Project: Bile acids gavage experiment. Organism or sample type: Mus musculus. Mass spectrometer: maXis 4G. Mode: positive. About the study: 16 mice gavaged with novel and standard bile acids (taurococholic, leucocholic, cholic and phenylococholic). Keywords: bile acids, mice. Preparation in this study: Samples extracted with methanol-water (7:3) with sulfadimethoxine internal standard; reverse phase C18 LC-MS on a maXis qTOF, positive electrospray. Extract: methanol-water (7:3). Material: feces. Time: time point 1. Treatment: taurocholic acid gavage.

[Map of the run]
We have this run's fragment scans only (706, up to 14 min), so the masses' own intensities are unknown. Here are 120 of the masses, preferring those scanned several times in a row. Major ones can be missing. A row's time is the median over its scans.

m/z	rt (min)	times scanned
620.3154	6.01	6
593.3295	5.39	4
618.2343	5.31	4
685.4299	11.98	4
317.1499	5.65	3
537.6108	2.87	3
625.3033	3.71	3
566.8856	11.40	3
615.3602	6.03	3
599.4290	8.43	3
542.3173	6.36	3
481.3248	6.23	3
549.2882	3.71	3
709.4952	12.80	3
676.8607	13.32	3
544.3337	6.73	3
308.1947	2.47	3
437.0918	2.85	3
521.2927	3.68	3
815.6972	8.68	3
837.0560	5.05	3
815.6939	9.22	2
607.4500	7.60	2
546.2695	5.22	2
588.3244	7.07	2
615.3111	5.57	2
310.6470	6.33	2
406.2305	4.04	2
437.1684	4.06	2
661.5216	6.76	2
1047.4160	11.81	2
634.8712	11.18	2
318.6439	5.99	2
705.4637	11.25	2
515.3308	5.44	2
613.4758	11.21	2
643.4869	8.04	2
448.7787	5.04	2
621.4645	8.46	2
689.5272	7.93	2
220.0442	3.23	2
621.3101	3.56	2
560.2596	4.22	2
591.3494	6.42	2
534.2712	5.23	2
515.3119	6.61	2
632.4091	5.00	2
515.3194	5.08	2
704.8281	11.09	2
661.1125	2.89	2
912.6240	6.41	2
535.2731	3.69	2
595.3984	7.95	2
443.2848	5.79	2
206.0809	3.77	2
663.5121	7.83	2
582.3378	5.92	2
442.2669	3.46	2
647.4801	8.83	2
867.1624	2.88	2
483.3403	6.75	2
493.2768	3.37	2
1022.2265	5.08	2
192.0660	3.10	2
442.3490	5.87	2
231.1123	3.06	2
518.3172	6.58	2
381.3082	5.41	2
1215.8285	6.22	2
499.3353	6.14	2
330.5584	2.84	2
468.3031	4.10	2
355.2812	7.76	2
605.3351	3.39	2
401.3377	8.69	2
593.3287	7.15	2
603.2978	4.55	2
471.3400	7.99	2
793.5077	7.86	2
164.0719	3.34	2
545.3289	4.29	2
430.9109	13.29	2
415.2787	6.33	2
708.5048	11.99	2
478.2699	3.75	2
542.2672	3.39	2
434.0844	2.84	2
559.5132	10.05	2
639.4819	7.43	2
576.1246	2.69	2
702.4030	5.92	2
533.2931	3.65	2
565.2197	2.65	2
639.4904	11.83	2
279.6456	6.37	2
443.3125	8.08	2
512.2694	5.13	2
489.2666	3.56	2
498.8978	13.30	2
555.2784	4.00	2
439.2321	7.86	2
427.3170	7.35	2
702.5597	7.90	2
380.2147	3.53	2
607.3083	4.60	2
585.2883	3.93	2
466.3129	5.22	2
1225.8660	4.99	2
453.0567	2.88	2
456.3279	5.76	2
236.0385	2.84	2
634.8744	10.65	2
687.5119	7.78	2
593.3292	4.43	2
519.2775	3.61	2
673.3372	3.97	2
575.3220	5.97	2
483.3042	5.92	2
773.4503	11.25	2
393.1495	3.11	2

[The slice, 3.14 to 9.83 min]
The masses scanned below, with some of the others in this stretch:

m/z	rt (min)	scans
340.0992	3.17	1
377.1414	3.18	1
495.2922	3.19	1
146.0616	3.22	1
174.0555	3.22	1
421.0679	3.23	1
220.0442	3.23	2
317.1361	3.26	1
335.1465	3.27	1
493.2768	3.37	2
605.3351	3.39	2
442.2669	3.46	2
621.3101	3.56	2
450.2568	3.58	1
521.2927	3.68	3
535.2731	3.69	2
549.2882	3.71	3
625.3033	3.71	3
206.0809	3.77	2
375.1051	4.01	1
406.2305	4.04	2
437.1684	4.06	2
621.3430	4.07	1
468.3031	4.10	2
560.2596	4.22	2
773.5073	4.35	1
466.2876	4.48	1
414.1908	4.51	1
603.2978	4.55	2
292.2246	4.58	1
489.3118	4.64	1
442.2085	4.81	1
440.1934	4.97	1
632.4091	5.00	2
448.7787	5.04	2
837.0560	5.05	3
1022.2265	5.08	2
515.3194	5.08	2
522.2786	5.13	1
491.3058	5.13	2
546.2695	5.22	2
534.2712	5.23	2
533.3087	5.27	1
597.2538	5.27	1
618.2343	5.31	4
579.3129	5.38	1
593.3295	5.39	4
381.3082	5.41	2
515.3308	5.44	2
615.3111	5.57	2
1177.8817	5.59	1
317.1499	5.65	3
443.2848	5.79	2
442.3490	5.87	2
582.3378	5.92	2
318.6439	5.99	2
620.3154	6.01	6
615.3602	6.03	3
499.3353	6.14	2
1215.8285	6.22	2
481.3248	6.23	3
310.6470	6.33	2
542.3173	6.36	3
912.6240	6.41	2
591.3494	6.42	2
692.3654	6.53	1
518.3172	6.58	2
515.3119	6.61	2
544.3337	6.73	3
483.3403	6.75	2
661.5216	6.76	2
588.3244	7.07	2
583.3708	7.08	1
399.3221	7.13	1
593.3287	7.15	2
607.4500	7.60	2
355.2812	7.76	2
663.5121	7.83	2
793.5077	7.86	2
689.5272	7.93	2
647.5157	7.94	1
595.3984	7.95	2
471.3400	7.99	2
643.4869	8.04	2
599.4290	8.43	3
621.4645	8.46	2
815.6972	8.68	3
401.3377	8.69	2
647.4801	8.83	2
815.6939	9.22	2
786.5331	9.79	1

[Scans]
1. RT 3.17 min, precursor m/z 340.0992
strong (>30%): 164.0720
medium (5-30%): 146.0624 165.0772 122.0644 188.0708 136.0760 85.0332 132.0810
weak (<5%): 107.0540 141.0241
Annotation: Ion C15H18NO8+, likely [M+H]+ of C15H17NO8; structure open. Confidence 0.86.
Peak formulas, by exact mass:
  188.0708: C11H10NO2+
  164.0720: C9H10NO2+
  136.0760: C8H10NO+
  132.0810: C9H10N+

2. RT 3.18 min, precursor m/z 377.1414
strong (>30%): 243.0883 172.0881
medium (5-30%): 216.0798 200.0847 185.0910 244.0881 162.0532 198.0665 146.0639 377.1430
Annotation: [M+H]+ of C17H20N4O6, probably Riboflavin, Cc1cc2nc3c(=O)[nH]c(=O)nc-3n(CC(O)C(O)C(O)CO)c2cc1C. Confidence 0.73.
Peak formulas, by exact mass:
  377.1430: C17H21N4O6+ precursor
  244.0881: C16H10N3+
  216.0798: C16H10N+
  200.0847: C13H12O2+•
  198.0665: C11H8N3O+
  185.0910: C8H13N2O3+
  172.0881: C10H10N3+
Structure candidates for C17H20N4O6 [M+H]+, most likely first:
  Riboflavin, Cc1cc2nc3c(=O)[nH]c(=O)nc-3n(CC(O)C(O)C(O)CO)c2cc1C 0.73
  Cc1cc2nc(-c3nnco3)c(=O)n(CC(O)C(O)C(O)CO)c2cc1C 0.06
  Cc1cc2nc3[nH]c(=O)n(CC(O)C(O)C(O)CO)c(=O)c3nc2cc1C 0.05
  something else 0.16

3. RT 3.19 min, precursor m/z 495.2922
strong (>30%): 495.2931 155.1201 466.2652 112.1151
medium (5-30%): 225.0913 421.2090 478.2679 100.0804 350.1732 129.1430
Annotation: Composition C28H39N4O4+; not identified further. A better scan would help confirm this.

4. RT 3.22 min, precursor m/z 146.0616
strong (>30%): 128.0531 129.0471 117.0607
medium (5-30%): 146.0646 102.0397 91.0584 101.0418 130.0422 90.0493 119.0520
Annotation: Tentative composition C6H12NOS+. May be an in-source fragment. Confidence 0.87.
Peak formulas, by exact mass:
  146.0646: C6H12NOS+ precursor
  128.0531: C6H10NS+ (H2O lost)
  119.0520: C5H11OS+ (HCN lost)
  101.0418: C5H9S+ (CH3NO lost)
  91.0584: C4H11S+ (C2HNO lost)

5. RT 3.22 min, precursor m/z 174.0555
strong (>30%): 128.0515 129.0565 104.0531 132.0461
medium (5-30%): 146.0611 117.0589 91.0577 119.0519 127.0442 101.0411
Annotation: Precursor loses CO to 146.0611, C2H2O to 132.0461, CH2O2 to 128.0515.

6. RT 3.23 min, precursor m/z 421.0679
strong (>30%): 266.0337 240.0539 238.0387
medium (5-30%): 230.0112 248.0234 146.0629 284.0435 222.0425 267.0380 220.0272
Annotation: Ranked ion formulas (unconfirmed): C18H17N2O8S+ 0.25.

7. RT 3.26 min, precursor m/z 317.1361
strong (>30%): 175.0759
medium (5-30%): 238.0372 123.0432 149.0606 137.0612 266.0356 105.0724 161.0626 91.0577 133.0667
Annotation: Ion C18H21O5+, likely [M+H]+ of C18H20O5; structure open. Confidence 0.77.
Peak formulas, by exact mass:
  175.0759: C11H11O2+
  149.0606: C9H9O2+
  123.0432: C7H7O2+
Structure candidates for C18H20O5 [M+H]+, most likely first:
  C=C(C)C1Oc2cc(O)c(C(C)=O)cc2C1OC(=O)C(C)=CC 0.15
  1-[4-[2-hydroxy-3-(4-methoxyphenoxy)propoxy]phenyl]ethanone, COc1ccc(OCC(O)COc2ccc(C(C)=O)cc2)cc1 0.04
  C=C(C)C1Oc2cc(C(C)=O)c(O)cc2C1OC(=O)C(C)=CC 0.04
  something else 0.77

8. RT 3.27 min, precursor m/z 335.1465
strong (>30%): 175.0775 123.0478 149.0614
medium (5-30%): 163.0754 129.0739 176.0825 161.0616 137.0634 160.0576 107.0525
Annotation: Ion C18H23O6+, likely [M+H]+ of C18H22O6; structure open. Some main peaks are unassigned, so the spectrum may be mixed.

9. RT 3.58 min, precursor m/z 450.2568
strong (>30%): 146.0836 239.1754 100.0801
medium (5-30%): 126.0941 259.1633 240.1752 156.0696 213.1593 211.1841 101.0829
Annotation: Tentative composition C21H37N3NaO6+. This ion alone may not settle the call. Confidence 0.53.
Peak formulas, by exact mass:
  259.1633: C10H24N2NaO4+
  240.1752: C17H22N+
  239.1754: C13H23N2O2+
  156.0696: C10H8N2+•
  146.0836: C9H10N2+•

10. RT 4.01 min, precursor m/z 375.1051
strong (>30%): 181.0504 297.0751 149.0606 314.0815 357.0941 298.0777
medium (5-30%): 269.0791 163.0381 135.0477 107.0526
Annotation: No annotation.

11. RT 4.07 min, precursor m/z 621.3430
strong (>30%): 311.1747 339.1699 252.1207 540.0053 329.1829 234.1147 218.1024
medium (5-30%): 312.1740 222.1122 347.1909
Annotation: Tentative composition C31H49N4O9+. Confidence 0.54.
Peak formulas, by exact mass:
  347.1909: C14H27N4O6+
  339.1699: C20H23N2O3+
  312.1740: C23H22N+
  311.1747: C19H23N2O2+
  222.1122: C12H16NO3+
  218.1024: C9H16NO5+

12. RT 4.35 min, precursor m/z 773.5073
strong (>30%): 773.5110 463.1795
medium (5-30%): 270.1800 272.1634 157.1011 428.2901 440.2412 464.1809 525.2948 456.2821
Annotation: Small ions: 157.1011 C12H13+.

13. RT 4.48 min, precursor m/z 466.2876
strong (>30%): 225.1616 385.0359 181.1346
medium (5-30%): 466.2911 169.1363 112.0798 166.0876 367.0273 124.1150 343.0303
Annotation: Small ions: 166.0876 C9H12NO2+.

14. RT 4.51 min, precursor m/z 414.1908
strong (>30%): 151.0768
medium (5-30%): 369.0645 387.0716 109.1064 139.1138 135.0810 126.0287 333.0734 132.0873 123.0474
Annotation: Small ions: 151.0768 C9H11O2+.

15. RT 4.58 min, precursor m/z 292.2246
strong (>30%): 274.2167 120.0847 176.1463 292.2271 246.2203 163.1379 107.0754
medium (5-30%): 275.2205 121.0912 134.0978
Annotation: Tentative composition C18H30NO2+. A better scan would help confirm this. Some main peaks are unassigned, so the spectrum may be mixed.

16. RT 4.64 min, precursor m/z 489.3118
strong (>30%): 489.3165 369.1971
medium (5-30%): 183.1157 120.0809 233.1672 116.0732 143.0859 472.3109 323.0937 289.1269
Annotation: Small ions: 143.0859 C11H11+, 120.0809 C8H10N+. Possible markers: 120.0809 (phenylalanine immonium).

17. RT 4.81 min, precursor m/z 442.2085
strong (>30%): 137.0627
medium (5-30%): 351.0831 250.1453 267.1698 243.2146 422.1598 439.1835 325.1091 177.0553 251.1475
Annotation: Unassigned.

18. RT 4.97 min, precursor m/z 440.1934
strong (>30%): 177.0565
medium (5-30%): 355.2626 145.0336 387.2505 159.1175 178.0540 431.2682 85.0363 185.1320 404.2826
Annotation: Small ions: 159.1175 C12H15+.

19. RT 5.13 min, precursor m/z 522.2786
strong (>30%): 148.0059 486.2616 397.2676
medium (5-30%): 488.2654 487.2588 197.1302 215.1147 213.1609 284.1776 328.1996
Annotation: Ion C26H45NNaO6S+, likely [M+Na]+ of C26H45NO6S; structure open. A better scan would help confirm this. Confidence 0.78.
Peak formulas, by exact mass:
  397.2676: C22H39NO3S+•
  328.1996: C19H29NaO3+•
  148.0059: C4H6NO3S+
Structure candidates for C26H45NO6S [M+Na]+, most likely first:
  Taurodeoxycholic acid, CC(CCC(=O)NCCS(=O)(=O)O)C1CCC2C3CCC4CC(O)CCC4(C)C3CC(O)C12C 0.23
  CC(CCC(=O)NCCS(=O)(=O)O)C1CCC2C1C(C)CC1C2C(O)CC2CC(O)CCC21C 0.05
  something else 0.72

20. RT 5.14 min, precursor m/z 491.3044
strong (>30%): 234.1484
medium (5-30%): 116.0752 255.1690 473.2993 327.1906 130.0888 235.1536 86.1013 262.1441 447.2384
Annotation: Tentative composition C27H43N2O6+. Confidence 0.75.
Peak formulas, by exact mass:
  473.2993: C27H41N2O5+ (H2O lost)
  327.1906: C16H27N2O5+
  262.1441: C15H20NO3+
  255.1690: C13H23N2O3+
  234.1484: C14H20NO2+

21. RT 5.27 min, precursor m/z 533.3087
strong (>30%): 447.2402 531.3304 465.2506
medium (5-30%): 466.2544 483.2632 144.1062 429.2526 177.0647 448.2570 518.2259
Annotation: Precursor loses C5H8 to 465.2506.

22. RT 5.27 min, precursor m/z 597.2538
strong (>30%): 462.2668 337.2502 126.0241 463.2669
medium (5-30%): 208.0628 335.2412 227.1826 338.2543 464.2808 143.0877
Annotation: Ion C26H46NO10S2+, likely [M+H]+ of C26H45NO10S2; structure open. What was isolated is the M+1 isotope of that ion. Confidence 0.74.

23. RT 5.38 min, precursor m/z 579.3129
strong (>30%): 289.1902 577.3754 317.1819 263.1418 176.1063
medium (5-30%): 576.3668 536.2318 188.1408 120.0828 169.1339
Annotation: Ion C32H43N4O6+, likely [M+H]+ of C32H42N4O6; structure open. A better scan would help confirm this. Confidence 0.77.
Peak formulas, by exact mass:
  317.1819: C13H25N4O5+
  289.1902: C17H25N2O2+
  176.1063: C11H14NO+
  169.1339: C9H17N2O+

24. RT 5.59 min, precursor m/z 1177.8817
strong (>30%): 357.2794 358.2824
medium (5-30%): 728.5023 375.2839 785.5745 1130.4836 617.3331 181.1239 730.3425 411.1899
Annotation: Tentative composition C71H122N2O9P+. Confidence 0.58.
Peak formulas, by exact mass:
  728.5023: C43H71NO6P+
  357.2794: C24H37O2+
  181.1239: C11H17O2+

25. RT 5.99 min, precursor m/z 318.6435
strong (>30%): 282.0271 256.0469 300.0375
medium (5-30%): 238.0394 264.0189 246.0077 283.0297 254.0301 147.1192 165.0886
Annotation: Unassigned.

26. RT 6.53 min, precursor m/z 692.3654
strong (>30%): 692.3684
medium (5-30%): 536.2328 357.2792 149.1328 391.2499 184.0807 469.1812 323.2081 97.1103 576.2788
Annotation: Small ions: 149.1328 C11H17+.

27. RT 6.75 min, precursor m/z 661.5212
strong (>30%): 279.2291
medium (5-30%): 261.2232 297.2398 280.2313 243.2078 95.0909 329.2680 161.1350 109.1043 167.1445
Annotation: Small ions: 167.1445 C11H19O+.

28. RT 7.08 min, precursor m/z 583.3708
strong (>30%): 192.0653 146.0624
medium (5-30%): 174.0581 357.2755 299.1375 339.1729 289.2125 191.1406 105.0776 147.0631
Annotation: Tentative composition C34H51N2O6+. This ion alone may not settle the call. Confidence 0.81.
Peak formulas, by exact mass:
  357.2755: C19H37N2O4+
  339.1729: C20H23N2O3+
  289.2125: C14H29N2O4+
  192.0653: C10H10NO3+
  191.1406: C8H19N2O3+

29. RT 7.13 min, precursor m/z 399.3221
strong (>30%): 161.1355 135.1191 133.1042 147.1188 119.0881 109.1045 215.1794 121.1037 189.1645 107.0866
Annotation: Composition C27H43O2+; not identified further. A better scan would help confirm this. Some main peaks are unassigned, so the spectrum may be mixed.

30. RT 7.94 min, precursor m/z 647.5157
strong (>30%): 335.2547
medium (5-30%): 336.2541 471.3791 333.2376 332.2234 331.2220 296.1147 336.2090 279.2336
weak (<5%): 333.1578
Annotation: Ranked ion formulas (unconfirmed): C35H71N2O8+ 0.29.

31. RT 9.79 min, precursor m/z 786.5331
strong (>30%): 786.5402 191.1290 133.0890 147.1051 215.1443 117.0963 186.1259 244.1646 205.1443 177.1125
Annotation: Unknown.

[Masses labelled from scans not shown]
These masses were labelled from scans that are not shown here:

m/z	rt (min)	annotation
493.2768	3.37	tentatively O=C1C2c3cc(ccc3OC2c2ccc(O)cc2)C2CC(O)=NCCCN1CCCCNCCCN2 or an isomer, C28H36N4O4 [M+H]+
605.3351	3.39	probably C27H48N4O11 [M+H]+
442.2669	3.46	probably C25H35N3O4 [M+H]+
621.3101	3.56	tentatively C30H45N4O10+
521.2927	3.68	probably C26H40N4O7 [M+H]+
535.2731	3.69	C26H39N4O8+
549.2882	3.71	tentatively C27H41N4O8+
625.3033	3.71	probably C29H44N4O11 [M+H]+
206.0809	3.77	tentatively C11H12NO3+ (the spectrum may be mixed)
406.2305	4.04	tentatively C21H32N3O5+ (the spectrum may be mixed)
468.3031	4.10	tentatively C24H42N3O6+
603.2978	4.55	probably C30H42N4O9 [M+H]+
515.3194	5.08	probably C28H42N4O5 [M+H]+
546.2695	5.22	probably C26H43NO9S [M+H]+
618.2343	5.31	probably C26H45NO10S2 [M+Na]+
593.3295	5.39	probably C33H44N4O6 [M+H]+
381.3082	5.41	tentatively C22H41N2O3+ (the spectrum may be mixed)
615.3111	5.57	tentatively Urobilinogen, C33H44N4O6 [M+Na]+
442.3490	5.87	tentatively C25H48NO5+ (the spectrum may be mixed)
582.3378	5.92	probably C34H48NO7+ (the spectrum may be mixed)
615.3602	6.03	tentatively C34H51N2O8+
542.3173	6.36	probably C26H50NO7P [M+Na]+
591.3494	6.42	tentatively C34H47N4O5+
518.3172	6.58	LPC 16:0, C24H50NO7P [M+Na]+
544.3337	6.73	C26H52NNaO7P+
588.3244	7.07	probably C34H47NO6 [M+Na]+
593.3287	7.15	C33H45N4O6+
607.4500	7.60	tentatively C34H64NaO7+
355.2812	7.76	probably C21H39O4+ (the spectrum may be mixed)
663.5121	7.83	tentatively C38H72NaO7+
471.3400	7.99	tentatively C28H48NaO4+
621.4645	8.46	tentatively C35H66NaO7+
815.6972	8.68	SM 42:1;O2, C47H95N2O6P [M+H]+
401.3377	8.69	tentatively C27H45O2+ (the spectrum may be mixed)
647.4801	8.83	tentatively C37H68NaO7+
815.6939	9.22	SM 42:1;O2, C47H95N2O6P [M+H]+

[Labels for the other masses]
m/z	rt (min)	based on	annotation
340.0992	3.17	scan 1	probably C15H17NO8 [M+H]+
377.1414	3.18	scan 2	likely Riboflavin, C17H20N4O6 [M+H]+
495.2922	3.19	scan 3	probably C28H39N4O4+
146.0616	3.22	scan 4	tentatively C6H12NOS+
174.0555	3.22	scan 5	not assigned
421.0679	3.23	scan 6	not assigned
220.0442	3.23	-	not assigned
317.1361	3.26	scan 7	probably C18H20O5 [M+H]+
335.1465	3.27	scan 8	probably C18H22O6 [M+H]+ (the spectrum may be mixed)
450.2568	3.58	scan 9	tentatively C21H37N3NaO6+
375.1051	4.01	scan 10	not assigned
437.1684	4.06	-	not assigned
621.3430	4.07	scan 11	tentatively C31H49N4O9+
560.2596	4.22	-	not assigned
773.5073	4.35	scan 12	not assigned
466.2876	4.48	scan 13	not assigned
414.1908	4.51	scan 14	not assigned
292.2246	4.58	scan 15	tentatively C18H30NO2+ (the spectrum may be mixed)
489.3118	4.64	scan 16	not assigned
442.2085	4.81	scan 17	not assigned
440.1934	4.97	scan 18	not assigned
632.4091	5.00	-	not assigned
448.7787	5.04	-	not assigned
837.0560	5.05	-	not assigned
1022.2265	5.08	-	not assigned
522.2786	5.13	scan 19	probably C26H45NO6S [M+Na]+
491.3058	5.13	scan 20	tentatively C27H43N2O6+
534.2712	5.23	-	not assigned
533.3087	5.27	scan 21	not assigned
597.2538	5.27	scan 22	perhaps an isotope peak of C26H46NO10S2+
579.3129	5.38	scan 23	probably C32H42N4O6 [M+H]+
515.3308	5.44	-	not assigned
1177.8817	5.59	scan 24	tentatively C71H122N2O9P+
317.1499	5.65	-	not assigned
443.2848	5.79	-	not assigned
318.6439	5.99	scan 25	not assigned
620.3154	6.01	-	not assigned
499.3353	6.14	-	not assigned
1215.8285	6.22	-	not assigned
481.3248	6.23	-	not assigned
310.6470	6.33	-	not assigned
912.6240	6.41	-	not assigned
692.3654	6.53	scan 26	not assigned
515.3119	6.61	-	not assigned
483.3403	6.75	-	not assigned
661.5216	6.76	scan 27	not assigned
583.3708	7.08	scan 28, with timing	probably [M+NH4]+ of the molecule that gives 588.3244 (C34H47NO6)
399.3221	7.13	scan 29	probably C27H43O2+ (the spectrum may be mixed)
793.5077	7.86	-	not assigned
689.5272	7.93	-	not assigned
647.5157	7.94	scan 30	not assigned
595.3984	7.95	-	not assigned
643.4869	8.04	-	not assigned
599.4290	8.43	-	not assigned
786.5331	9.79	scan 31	not assigned

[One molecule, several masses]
- At 7.07 min, 2 masses probably come from one molecule, C34H47NO6: 588.3244 [M+Na]+ and 583.3708 [M+NH4]+.